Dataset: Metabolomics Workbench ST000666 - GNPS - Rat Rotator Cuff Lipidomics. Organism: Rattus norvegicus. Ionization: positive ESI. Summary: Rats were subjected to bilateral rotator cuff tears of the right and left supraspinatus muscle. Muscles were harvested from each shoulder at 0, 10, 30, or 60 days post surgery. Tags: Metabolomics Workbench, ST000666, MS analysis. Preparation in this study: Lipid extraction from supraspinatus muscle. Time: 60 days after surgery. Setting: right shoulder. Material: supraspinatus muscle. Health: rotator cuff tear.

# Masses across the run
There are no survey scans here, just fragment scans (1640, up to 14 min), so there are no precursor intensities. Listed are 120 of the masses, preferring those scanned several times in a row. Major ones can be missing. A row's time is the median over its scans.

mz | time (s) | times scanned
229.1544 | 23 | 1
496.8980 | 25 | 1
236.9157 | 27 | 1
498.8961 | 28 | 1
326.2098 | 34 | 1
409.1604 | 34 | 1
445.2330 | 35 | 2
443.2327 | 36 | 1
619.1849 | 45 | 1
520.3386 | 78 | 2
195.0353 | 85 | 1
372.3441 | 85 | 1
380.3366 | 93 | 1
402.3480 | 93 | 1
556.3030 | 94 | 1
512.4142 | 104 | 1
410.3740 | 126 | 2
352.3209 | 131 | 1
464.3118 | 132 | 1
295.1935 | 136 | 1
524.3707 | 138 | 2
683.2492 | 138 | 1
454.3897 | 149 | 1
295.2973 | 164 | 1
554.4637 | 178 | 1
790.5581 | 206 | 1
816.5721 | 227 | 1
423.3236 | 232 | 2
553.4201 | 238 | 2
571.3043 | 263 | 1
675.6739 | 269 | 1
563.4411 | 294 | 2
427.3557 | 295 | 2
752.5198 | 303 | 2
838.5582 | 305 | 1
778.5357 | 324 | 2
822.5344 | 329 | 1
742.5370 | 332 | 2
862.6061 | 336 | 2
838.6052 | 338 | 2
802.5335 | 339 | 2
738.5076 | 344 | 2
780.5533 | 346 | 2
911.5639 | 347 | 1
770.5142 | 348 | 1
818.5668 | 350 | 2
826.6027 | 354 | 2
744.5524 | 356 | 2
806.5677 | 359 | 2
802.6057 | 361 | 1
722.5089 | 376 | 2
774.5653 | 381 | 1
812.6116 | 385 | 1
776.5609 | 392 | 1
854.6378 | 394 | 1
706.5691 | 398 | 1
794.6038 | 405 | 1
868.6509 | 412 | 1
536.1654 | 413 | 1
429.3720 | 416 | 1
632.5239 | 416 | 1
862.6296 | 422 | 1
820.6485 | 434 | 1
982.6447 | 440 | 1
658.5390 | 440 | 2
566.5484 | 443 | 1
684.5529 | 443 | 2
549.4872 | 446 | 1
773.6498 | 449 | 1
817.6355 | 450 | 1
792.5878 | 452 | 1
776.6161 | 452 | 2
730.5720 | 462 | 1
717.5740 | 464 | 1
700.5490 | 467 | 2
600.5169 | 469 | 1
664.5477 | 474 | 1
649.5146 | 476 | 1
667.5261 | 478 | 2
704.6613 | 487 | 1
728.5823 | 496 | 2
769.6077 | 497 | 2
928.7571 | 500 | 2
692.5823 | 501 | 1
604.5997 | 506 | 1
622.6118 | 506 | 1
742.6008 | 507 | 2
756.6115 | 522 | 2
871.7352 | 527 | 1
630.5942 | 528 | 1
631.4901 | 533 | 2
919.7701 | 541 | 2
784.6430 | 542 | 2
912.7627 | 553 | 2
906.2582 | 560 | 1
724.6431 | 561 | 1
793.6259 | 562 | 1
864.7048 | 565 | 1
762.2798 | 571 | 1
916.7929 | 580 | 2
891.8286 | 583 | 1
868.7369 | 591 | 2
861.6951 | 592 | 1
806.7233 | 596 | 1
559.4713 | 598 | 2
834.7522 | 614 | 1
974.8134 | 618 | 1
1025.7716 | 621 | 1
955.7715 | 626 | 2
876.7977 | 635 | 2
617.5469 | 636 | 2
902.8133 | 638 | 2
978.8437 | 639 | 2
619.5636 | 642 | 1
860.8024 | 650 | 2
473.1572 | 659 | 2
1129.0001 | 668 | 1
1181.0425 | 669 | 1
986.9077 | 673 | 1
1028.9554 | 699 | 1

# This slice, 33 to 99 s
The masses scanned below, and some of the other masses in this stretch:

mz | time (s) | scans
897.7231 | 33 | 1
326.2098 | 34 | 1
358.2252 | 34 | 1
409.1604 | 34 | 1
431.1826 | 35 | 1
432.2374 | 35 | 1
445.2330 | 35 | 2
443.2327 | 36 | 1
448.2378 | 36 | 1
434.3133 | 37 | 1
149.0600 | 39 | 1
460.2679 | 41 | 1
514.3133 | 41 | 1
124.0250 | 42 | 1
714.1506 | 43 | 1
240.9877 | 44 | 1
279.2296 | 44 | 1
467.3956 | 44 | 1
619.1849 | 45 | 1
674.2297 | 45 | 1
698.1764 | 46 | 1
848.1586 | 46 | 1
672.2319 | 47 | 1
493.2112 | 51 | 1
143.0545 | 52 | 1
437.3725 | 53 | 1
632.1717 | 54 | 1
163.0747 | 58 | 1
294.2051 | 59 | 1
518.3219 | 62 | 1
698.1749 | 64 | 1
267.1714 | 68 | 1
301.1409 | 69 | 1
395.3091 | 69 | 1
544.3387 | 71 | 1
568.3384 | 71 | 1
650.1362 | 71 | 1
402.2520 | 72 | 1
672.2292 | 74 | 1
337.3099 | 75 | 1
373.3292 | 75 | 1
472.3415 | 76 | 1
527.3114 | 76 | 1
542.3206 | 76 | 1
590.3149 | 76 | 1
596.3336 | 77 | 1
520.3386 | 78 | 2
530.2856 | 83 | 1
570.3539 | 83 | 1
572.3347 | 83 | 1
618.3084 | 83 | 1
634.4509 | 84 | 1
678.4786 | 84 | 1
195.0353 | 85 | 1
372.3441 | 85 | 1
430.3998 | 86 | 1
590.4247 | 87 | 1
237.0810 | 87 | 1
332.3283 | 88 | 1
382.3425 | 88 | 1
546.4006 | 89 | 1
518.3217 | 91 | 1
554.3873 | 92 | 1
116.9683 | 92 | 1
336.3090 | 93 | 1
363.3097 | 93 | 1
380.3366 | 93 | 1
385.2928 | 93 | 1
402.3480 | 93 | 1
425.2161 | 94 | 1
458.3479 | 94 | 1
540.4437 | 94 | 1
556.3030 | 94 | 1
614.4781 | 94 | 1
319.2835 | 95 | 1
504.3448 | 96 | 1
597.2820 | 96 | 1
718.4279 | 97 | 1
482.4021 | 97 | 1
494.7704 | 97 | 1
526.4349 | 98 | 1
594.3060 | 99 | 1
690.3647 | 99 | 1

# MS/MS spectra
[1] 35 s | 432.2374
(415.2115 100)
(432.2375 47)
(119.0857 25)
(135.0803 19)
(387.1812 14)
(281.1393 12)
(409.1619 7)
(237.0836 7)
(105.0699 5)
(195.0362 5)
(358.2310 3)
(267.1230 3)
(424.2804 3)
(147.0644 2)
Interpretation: Tentative composition C24H34NO6+. Another ion of the same compound would help confirm this.
Annotated peaks:
- 432.2375 C24H34NO6+ (precursor)
- 415.2115 C24H31O6+ (loss of NH3)
- 387.1812 C22H27O6+ (loss of C2H7N)
- 281.1393 C15H21O5+
- 135.0803 C9H11O+
- 119.0857 C9H11+
- 105.0699 C8H9+

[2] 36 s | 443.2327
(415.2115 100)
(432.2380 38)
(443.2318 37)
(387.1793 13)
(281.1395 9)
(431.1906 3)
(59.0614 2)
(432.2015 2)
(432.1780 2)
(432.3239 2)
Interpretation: Tentative composition C28H31N2O3+. This scan alone may not settle the call.

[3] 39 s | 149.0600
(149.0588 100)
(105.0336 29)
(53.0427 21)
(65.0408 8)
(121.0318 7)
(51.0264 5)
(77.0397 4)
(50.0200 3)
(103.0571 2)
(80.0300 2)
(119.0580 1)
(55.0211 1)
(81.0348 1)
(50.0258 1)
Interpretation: Tentatively 2-Hydroxyethyl benzoate, O=C(OCCO)c1ccccc1 (C9H10O3, [M+H-H2O]+).

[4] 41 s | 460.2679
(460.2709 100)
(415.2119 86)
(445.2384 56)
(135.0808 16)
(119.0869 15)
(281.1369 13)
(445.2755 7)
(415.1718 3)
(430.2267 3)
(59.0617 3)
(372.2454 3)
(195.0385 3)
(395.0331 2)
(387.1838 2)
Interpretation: Mass differences fit C2H7N to 415.2119. By mass alone: 135.0808 C9H11O+. No formula scored well. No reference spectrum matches.

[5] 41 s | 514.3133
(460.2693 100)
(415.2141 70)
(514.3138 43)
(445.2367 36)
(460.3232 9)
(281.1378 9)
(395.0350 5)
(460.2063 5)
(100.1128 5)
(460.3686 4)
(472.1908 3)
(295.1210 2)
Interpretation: Candidate ion formulas, none certain: C30H44NO6+, score 0.13. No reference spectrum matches.

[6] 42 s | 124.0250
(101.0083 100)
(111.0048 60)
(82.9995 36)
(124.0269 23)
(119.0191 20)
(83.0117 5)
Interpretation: Likely magnesium adduct ion: MgC4H6NO2+.

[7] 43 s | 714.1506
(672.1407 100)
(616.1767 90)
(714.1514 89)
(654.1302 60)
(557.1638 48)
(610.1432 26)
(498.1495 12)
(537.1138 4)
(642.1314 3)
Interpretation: Mass differences fit C2H2O to 672.1407, C2H4O2 to 654.1302, H3PO4 to 616.1767. No formula scored well. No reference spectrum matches.

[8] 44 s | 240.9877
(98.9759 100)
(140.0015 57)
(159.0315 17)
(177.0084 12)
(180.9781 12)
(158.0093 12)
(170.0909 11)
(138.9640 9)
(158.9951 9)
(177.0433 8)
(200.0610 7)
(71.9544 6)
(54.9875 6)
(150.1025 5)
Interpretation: Reads as metal adduct ion.

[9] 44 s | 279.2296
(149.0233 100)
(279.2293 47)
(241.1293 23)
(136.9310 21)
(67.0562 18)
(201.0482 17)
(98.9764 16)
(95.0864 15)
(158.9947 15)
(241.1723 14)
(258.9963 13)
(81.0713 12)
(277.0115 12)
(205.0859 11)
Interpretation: Tentative composition C18H31O2+. This scan alone may not settle the call. Much of the strong signal is not assigned to this ion.

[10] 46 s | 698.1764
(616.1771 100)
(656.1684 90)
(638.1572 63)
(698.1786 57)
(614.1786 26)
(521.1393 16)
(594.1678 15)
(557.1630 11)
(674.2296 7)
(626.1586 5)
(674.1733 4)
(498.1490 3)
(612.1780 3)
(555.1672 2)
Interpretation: Mass differences fit C2H2O to 656.1684, C2H4O2 to 638.1572. No formula scored well. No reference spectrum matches.

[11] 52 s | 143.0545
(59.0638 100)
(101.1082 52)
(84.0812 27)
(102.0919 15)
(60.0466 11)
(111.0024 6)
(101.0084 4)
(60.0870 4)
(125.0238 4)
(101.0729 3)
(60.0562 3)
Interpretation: No formula scored well. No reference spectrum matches.

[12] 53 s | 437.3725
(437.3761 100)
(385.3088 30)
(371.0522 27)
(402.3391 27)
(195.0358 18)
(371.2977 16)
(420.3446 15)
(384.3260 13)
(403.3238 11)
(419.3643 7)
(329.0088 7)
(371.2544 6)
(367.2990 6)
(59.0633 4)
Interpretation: Tentative composition C26H49N2O3+.

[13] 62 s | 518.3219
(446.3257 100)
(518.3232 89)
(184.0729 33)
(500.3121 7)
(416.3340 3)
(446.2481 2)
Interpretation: Tentative composition C26H49NO7P+.

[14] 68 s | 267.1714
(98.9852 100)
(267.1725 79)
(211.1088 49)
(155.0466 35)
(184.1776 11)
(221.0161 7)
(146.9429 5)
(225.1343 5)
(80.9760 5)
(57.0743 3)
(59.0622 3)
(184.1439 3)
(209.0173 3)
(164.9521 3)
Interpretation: Tentative composition C12H28O4P+. This scan alone may not settle the call.
Candidates for C12H27O4P [M+H]+, with the chance of each:
- Tributyl phosphate, CCCCOP(=O)(OCCCC)OCCCC 0.21
- none of these 0.79
Annotated peaks:
- 267.1725 C12H28O4P+ (precursor)
- 211.1088 C8H20O4P+ (loss of C4H8)
- 155.0466 C4H12O4P+
- 98.9852 H4O4P+

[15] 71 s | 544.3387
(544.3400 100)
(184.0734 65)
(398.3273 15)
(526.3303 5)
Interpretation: Likely the lipid LPC 20:4 (C28H50NO7P, [M+H]+).
Annotated peaks:
- 544.3400 C28H51NO7P+ (precursor)
- 526.3303 C28H49NO6P+ (loss of H2O)
- 398.3273 C23H44NO4+
- 184.0734 C5H15NO4P+

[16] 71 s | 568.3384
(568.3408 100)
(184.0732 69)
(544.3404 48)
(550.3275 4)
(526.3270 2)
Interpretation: A weak lead: LPC 22:6, C30H50NO7P, [M+H]+.
Annotated peaks:
- 568.3408 C30H51NO7P+ (precursor)
- 550.3275 C30H49NO6P+ (loss of H2O)
- 184.0732 C5H15NO4P+

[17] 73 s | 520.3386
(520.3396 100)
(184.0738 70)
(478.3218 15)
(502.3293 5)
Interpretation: Ion C26H51NO7P+, likely [M+H]+ of C26H50NO7P; structure open. Likely class: Glycerophospholipids.
Annotated peaks:
- 520.3396 C26H51NO7P+ (precursor)
- 502.3293 C26H49NO6P+ (loss of H2O)
- 184.0738 C5H15NO4P+

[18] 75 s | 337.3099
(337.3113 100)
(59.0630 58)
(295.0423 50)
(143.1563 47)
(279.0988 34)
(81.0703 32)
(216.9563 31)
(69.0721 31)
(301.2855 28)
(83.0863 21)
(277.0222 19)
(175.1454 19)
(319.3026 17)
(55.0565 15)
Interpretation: Tentative composition C22H41O2+. Much of the strong signal is not assigned to this ion.

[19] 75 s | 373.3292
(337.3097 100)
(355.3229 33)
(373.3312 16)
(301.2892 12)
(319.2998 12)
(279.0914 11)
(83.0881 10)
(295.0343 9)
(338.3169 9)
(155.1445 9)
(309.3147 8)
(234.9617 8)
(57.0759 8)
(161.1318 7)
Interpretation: Tentative composition C22H45O4+.
Annotated peaks:
- 373.3312 C22H45O4+ (precursor)
- 355.3229 C22H43O3+ (loss of H2O)
- 337.3097 C22H41O2+ (loss of 2 H2O)
- 319.2998 C22H39O+ (loss of 3 H2O)
- 309.3147 C21H41O+ (loss of CH2O2 + H2O)
- 301.2892 C22H37+
- 161.1318 C12H17+

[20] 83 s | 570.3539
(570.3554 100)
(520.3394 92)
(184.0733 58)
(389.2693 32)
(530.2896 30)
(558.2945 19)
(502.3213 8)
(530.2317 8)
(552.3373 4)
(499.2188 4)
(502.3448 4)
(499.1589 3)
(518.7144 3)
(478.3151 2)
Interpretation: Ion C30H53NO7P+, likely [M+H]+ of C30H52NO7P; structure open. Likely class: Glycerophospholipids.
Annotated peaks:
- 570.3554 C30H53NO7P+ (precursor)
- 520.3394 C26H51NO7P+ (loss of C4H2)
- 389.2693 C24H37O4+
- 184.0733 C5H15NO4P+

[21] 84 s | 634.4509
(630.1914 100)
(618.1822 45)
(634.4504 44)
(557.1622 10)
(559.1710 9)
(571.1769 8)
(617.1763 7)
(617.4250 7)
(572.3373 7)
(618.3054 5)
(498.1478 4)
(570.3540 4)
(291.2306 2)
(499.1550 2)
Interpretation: Ion formula C33H64NO10+; adduct and structure open. This scan alone may not settle the call. Much of the strong signal is not assigned to this ion.

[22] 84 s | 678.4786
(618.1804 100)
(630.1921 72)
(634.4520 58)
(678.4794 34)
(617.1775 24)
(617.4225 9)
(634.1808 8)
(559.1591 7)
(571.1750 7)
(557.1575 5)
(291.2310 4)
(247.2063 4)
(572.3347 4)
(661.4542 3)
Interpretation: Tentative composition C35H68NO11+. This scan alone may not settle the call. Much of the strong signal is not assigned to this ion.

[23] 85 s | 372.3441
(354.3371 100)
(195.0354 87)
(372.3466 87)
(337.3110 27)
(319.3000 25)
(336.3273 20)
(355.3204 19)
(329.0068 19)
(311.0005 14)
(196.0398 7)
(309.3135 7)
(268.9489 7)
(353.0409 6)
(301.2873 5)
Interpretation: Tentative composition C22H46NO3+. This scan alone may not settle the call.
Annotated peaks:
- 372.3466 C22H46NO3+ (precursor)
- 355.3204 C22H43O3+ (loss of NH3)
- 354.3371 C22H44NO2+ (loss of H2O)
- 337.3110 C22H41O2+ (loss of H2O + NH3)
- 336.3273 C22H42NO+ (loss of 2 H2O)
- 319.3000 C22H39O+ (loss of 2 H2O + NH3)

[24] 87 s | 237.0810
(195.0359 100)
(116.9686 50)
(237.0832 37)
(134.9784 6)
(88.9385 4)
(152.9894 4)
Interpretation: Reads as inorganic or metal-containing ion.

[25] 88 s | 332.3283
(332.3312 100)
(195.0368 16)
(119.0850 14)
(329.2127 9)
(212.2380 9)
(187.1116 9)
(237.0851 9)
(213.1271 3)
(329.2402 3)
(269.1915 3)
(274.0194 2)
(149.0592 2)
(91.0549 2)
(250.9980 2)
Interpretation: Ion formula C23H42N+; adduct and structure open. This scan alone may not settle the call.

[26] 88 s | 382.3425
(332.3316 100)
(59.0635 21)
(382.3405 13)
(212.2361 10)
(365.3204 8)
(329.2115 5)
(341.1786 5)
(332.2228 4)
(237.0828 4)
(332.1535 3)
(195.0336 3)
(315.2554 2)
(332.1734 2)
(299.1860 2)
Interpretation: Tentative composition C20H46NO5+. What was isolated is the M+2 isotope of that ion.

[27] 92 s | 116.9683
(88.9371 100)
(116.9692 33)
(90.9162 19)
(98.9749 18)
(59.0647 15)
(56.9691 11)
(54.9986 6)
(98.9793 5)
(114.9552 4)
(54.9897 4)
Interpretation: Reads as inorganic or metal-containing ion.

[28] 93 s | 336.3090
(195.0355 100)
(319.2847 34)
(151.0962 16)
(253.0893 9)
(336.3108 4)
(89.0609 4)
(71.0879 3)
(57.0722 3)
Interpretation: Ion formula C18H42NO4+; adduct and structure open. This scan alone may not settle the call. Much of the strong signal is not assigned to this ion.

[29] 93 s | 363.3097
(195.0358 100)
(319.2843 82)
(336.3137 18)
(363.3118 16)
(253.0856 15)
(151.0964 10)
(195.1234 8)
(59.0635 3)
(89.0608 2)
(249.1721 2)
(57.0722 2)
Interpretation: Tentative composition C20H43O5+. May be an in-source fragment. Much of the strong signal is not assigned to this ion.

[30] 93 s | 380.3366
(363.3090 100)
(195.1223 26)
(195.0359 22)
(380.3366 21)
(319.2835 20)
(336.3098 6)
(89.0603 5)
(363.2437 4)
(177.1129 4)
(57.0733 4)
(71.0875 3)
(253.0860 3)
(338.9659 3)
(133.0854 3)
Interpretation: Likely 3,6,9,12-Tetraoxatetracosan-1-ol, CCCCCCCCCCCCOCCOCCOCCOCCO or a close isomer (C20H42O5, [M+NH4]+). Likely class: Organooxygen compounds.
Annotated peaks:
- 380.3366 C20H46NO5+ (precursor)
- 363.3090 C20H43O5+ (loss of NH3)
- 319.2835 C18H39O4+ (loss of C2H7NO)
- 195.1223 C8H19O5+

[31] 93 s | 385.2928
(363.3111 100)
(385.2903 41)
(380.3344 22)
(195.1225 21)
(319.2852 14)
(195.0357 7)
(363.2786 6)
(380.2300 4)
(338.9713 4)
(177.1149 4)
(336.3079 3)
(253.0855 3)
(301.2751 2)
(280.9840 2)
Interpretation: Comes out with scan 30, and the two masses fit one molecule, C20H42O5, as [M+NH4]+ there and [M+Na]+ here. That would make the ion C20H42NaO5+.

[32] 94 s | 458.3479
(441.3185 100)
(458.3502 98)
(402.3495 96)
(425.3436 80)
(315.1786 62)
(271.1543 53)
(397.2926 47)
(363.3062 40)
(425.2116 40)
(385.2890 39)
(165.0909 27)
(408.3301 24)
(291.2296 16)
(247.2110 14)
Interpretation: Ion formula C25H48NO6+; adduct and structure open. This scan alone may not settle the call.

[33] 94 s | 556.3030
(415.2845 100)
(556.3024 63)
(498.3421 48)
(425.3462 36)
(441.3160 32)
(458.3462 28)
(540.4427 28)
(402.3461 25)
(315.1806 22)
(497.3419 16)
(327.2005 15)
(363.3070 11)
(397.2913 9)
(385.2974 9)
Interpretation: Tentative composition C28H47NO8P+.

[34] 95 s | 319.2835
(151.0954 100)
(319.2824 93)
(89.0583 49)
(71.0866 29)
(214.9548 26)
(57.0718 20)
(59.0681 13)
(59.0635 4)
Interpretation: Ion formula C18H39O4+; adduct and structure open. This scan alone may not settle the call.

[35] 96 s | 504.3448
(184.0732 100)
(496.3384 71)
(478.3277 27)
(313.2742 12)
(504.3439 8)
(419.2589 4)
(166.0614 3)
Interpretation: Ion C26H51NO6P+, likely [M+H]+ of C26H50NO6P; structure open. Likely class: Glycerophospholipids.
Annotated peaks:
- 504.3439 C26H51NO6P+ (precursor)
- 478.3277 C24H49NO6P+ (loss of C2H2)
- 313.2742 C19H37O3+
- 184.0732 C5H15NO4P+

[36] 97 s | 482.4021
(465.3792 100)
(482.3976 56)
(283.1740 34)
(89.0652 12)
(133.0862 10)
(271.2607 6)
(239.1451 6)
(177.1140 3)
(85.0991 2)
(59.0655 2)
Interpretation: Mass differences fit NH3 to 465.3792. By mass alone: 133.0862 C6H13O3+. Candidate ion formulas, none certain: C29H56NO2S+, score 0.45. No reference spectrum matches.

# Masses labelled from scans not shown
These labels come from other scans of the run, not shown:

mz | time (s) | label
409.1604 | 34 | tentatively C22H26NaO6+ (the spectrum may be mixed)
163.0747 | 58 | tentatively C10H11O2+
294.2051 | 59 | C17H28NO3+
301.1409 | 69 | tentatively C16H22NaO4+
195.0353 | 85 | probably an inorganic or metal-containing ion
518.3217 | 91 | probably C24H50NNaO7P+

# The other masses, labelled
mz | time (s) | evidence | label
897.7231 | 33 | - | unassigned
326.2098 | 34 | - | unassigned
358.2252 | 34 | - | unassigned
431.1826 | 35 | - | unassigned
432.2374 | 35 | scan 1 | tentatively C24H34NO6+
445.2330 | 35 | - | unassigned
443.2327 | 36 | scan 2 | tentatively C28H31N2O3+
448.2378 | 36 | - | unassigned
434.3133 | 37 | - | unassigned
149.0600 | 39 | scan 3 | tentatively 2-Hydroxyethyl benzoate, C9H10O3 [M+H-H2O]+, usually a lab contaminant
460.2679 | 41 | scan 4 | unassigned
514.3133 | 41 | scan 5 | unassigned
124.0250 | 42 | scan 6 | probably a magnesium adduct ion
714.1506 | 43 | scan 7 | unassigned
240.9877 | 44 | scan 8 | probably a metal adduct ion
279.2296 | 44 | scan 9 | tentatively C18H31O2+ (the spectrum may be mixed)
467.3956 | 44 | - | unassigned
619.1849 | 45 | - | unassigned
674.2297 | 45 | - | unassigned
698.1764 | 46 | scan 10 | unassigned
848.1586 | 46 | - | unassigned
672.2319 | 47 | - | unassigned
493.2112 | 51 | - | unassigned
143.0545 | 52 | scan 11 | unassigned
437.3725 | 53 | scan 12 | tentatively C26H49N2O3+
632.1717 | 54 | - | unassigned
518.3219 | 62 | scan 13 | tentatively C26H49NO7P+
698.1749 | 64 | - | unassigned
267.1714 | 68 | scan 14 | tentatively C12H28O4P+
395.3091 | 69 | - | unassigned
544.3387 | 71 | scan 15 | likely LPC 20:4, C28H50NO7P [M+H]+
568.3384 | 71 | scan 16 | tentatively LPC 22:6, C30H50NO7P [M+H]+
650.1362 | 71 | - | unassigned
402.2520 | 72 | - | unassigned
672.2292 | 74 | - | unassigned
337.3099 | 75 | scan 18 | tentatively C22H41O2+ (the spectrum may be mixed)
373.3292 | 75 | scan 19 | tentatively C22H45O4+
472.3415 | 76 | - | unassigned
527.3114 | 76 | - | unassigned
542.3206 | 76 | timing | probably [M+Na]+ of the molecule that gives 520.3386 (C26H50NO7P)
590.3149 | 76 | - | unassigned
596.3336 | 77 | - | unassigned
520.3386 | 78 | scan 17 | probably C26H50NO7P [M+H]+
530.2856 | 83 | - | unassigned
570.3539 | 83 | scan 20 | probably C30H52NO7P [M+H]+
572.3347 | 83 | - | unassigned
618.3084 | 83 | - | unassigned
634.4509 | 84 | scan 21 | probably C33H64NO10+ (the spectrum may be mixed), in a PEG-type series, so probably a contaminant
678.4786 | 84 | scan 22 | tentatively C35H68NO11+ (the spectrum may be mixed), in a PEG-type series, so probably a contaminant
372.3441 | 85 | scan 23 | tentatively C22H46NO3+
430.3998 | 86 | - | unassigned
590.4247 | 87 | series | probably a PEG-type polymer or detergent, one of a series 44.026 Da apart in neutral mass
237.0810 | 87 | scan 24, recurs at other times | probably an inorganic or metal-containing ion (perhaps background, or a peak's tail)
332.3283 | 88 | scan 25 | probably C23H42N+
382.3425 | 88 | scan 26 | perhaps an isotope peak of C20H46NO5+
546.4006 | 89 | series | probably a PEG-type polymer or detergent, one of a series 44.026 Da apart in neutral mass
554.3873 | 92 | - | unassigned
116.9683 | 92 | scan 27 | probably an inorganic or metal-containing ion
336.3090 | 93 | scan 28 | probably C18H42NO4+ (the spectrum may be mixed)
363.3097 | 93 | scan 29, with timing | probably [M+H]+ of the molecule that gives 380.3366 (likely 3,6,9,12-Tetraoxatetracosan-1-ol or an isomer), usually a lab contaminant
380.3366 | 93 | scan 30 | likely 3,6,9,12-Tetraoxatetracosan-1-ol or an isomer, C20H42O5 [M+NH4]+, usually a lab contaminant
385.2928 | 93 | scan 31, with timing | probably [M+Na]+ of the molecule that gives 380.3366 (likely 3,6,9,12-Tetraoxatetracosan-1-ol or an isomer), usually a lab contaminant
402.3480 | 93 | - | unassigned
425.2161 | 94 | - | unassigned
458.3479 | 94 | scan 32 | probably C25H48NO6+, in a PEG-type series, so probably a contaminant
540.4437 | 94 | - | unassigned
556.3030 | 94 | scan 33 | tentatively C28H47NO8P+
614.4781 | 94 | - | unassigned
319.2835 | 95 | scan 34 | probably C18H39O4+
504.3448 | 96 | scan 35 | probably C26H50NO6P [M+H]+
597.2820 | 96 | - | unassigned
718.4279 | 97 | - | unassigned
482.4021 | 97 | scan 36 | unassigned
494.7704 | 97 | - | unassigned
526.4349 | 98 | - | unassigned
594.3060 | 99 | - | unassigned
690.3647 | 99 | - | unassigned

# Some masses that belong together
- At 78 s, 2 masses probably come from one molecule, C26H50NO7P: 520.3386 [M+H]+ and 542.3206 [M+Na]+.
- At 93 s, 3 masses probably come from one molecule, likely 3,6,9,12-Tetraoxatetracosan-1-ol or an isomer (C20H42O5), usually a lab contaminant: 380.3366 [M+NH4]+, 363.3097 [M+H]+ and 385.2928 [M+Na]+.